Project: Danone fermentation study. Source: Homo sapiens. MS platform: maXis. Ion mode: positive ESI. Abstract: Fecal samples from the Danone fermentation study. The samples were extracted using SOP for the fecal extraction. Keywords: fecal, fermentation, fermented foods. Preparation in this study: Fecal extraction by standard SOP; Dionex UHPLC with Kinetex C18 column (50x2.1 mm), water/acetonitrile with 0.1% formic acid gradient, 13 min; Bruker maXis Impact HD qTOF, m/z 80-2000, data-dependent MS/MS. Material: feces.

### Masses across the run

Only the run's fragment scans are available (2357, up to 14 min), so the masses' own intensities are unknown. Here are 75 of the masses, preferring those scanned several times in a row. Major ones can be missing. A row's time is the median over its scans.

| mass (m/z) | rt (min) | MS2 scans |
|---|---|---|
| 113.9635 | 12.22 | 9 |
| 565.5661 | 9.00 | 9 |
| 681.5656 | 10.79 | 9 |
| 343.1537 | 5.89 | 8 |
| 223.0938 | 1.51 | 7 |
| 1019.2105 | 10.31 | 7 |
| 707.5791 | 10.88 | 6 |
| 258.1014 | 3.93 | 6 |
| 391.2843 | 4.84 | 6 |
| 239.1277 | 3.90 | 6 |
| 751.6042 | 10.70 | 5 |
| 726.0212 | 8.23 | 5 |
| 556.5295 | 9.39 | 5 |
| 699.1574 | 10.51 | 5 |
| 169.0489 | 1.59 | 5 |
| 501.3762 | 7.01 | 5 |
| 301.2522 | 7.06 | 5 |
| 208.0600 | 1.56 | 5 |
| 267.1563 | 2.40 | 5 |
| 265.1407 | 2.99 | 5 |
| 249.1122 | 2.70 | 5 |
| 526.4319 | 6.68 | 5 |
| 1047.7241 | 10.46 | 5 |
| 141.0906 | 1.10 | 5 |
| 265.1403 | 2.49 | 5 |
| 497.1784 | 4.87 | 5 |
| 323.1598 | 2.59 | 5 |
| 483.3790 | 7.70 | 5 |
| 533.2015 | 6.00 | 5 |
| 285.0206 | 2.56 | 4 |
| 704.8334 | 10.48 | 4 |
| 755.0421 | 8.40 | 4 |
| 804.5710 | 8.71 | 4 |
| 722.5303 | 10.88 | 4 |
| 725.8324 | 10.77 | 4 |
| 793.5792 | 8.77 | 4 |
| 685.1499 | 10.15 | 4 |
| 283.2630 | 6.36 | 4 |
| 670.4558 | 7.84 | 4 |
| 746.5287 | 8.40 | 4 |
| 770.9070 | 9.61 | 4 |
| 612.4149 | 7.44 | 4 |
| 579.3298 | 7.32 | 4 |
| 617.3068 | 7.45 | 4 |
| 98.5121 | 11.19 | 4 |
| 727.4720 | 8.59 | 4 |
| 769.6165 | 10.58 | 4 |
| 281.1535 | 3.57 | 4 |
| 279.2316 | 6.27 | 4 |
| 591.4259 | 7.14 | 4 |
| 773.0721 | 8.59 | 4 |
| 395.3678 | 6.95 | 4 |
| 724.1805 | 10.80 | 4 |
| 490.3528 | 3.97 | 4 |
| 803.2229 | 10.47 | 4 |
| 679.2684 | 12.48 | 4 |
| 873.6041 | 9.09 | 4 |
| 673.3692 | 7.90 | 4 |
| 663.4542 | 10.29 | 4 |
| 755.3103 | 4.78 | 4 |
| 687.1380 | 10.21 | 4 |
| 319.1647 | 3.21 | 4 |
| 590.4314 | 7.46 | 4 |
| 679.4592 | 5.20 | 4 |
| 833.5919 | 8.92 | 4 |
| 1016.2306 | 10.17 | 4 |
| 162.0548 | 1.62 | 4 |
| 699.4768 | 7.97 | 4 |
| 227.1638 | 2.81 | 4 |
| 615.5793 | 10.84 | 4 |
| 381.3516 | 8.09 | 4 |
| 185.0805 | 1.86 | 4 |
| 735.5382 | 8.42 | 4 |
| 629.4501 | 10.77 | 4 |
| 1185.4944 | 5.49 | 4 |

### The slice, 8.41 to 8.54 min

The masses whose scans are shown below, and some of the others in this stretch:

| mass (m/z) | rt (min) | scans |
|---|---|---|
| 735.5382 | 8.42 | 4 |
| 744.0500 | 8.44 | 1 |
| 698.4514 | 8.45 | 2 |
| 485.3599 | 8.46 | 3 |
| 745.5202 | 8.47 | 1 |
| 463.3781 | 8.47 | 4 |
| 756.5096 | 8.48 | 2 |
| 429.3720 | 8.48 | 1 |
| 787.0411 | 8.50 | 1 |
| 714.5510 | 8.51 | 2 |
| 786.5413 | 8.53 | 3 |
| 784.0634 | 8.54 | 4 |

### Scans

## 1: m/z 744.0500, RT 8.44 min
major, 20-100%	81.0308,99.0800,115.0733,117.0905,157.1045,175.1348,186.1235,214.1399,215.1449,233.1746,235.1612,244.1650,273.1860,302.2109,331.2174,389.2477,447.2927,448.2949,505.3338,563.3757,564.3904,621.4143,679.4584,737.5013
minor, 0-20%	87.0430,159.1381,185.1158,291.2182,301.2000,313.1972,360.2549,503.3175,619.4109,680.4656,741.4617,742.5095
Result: Fragments with one fitting formula: 159.1381 C9H19O2+, 87.0430 C4H7O2+. Formula: undetermined. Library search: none.

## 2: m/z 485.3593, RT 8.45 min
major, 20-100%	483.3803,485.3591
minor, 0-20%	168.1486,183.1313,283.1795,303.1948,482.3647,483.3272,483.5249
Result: Tentative composition C29H50NaO4+. Another ion of the same compound would help confirm this.

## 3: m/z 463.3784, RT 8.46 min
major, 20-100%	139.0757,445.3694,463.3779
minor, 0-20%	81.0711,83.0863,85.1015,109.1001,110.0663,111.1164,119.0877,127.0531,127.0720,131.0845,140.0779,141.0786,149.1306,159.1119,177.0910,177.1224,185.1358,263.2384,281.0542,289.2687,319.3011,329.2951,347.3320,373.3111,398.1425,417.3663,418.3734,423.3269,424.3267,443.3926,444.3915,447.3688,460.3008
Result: Tentative composition C29H51O4+.

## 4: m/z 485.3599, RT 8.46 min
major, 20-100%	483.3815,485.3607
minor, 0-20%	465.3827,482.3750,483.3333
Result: Tentative composition C29H50NaO4+. Another ion of the same compound would help confirm this.

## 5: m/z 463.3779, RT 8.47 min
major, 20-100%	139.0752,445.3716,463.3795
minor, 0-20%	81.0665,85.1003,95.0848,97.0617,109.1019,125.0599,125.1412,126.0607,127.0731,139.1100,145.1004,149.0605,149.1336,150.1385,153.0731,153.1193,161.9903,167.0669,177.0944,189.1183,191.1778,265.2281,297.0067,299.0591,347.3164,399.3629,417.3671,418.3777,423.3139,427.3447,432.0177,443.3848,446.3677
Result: Tentative composition C29H51O4+.

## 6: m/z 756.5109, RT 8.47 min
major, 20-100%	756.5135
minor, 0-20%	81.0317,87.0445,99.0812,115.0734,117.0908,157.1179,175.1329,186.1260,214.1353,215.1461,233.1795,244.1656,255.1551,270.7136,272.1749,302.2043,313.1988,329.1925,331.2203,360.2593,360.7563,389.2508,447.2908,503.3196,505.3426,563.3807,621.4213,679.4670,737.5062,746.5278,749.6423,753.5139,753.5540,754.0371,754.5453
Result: Fragments with one fitting formula: 117.0908 C6H13O2+, 87.0445 C4H7O2+. Formula: undetermined. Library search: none.

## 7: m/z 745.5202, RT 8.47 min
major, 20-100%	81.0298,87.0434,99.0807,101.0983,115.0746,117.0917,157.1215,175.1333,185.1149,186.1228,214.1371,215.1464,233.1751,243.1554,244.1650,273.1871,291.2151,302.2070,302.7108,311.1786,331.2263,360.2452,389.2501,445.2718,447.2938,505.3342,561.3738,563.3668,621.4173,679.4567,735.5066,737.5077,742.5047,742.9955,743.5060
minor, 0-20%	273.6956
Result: Fragments with one fitting formula: 99.0807 C6H11O+, 87.0434 C4H7O2+. Formula: undetermined. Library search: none.

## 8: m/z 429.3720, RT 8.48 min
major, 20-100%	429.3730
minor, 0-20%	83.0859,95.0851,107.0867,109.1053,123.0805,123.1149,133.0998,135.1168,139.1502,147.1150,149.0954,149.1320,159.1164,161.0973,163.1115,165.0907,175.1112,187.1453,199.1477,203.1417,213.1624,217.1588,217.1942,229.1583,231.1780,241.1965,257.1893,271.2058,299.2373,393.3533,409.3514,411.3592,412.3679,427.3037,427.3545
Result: The ion is C29H49O2+.
Peak formulas, by exact mass: 429.3730 C29H49O2+ precursor; 412.3679 C29H48O+•; 411.3592 C29H47O+ (H2O lost); 299.2373 C21H31O+; 271.2058 C19H27O+; 257.1893 C18H25O+; 229.1583 C16H21O+; 217.1942 C16H25+; 217.1588 C15H21O+; 213.1624 C16H21+; 203.1417 C14H19O+; 199.1477 C15H19+; 175.1112 C12H15O+; 165.0907 C10H13O2+; 163.1115 C11H15O+; 159.1164 C12H15+; 149.1320 C11H17+; 149.0954 C10H13O+; 135.1168 C10H15+; 133.0998 C10H13+; 123.0805 C8H11O+; 95.0851 C7H11+; 83.0859 C6H11+

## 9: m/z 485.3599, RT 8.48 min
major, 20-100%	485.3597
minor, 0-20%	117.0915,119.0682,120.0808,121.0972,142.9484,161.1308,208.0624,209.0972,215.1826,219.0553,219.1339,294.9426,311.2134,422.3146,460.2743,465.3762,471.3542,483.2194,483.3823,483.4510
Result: Tentative composition C29H50NaO4+. Another ion of the same compound would help confirm this.

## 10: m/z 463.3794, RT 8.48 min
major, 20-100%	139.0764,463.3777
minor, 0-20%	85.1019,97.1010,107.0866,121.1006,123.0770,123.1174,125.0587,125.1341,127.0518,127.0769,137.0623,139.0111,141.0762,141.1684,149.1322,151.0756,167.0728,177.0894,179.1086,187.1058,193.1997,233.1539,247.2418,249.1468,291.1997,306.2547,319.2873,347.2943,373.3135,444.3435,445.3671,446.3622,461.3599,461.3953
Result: Tentative composition C29H51O4+. A better scan would help confirm this.

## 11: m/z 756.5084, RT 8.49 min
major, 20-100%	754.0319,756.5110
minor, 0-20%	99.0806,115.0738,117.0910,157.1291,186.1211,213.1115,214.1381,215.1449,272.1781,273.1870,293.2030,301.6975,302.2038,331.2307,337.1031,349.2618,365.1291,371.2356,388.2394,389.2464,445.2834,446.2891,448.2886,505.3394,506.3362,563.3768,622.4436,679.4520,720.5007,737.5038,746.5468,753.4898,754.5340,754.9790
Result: Fragments with one fitting formula: 117.0910 C6H13O2+, 99.0806 C6H11O+. Formula: undetermined. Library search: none.

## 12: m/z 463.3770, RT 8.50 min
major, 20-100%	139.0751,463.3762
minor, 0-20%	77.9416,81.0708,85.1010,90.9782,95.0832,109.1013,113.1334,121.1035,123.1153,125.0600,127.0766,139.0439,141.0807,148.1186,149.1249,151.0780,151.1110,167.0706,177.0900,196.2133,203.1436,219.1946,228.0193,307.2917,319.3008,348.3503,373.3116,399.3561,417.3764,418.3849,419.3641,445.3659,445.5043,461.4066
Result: Tentative composition C29H51O4+.

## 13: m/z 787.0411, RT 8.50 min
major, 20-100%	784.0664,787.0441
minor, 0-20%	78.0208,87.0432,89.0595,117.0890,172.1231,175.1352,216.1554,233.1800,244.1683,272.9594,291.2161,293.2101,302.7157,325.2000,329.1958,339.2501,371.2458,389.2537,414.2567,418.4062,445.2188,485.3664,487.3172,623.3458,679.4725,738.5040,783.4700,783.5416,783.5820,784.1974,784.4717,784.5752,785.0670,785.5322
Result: Fragments with one fitting formula: 89.0595 C4H9O2+, 87.0432 C4H7O2+. Formula: undetermined. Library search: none.

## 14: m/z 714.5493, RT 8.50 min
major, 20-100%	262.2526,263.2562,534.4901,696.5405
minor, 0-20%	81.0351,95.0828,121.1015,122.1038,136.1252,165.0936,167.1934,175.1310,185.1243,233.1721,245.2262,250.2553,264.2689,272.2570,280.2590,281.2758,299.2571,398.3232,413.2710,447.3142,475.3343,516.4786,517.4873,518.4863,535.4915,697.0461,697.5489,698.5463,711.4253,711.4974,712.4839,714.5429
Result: Tentatively the lipid HexCer 34:2;O3 (C40H75NO9, [M+H]+). A better scan would help confirm this.
Peak formulas, by exact mass: 714.5429 C40H76NO9+ precursor; 697.5489 C40H75NO8+•; 696.5405 C40H74NO8+ (H2O lost); 516.4786 C34H62NO2+; 299.2571 C18H35O3+; 272.2570 C16H34NO2+; 264.2689 C18H34N+; 262.2526 C18H32N+; 245.2262 C18H29+; 121.1015 C9H13+

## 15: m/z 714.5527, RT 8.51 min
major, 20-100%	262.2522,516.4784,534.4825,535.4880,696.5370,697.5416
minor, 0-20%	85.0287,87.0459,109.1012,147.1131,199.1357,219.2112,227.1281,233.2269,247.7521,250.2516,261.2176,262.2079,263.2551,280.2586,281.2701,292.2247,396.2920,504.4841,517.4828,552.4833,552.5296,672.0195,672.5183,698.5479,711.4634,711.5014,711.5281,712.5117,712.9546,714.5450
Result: Tentatively the lipid HexCer 34:2;O3 (C40H75NO9, [M+H]+).
Peak formulas, by exact mass: 714.5450 C40H76NO9+ precursor; 696.5370 C40H74NO8+ (H2O lost); 535.4880 C38H63O+; 516.4784 C34H62NO2+; 292.2247 C18H30NO2+; 262.2522 C18H32N+; 250.2516 C17H32N+; 233.2269 C17H29+; 227.1281 C12H19O4+; 219.2112 C16H27+; 109.1012 C8H13+; 85.0287 C4H5O2+

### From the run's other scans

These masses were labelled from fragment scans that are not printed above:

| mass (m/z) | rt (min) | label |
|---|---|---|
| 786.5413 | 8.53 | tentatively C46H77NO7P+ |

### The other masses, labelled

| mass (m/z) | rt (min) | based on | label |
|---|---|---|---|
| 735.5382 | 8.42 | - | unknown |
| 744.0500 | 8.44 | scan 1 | unknown |
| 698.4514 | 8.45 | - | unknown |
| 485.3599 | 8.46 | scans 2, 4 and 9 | tentatively C29H50NaO4+ |
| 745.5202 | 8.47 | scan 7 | unknown |
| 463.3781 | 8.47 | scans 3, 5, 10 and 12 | tentatively C29H51O4+ |
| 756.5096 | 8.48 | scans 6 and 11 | unknown |
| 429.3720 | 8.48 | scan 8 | C29H49O2+ |
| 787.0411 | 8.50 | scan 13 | unknown |
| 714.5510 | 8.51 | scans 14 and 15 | tentatively HexCer 34:2;O3, C40H75NO9 [M+H]+ |
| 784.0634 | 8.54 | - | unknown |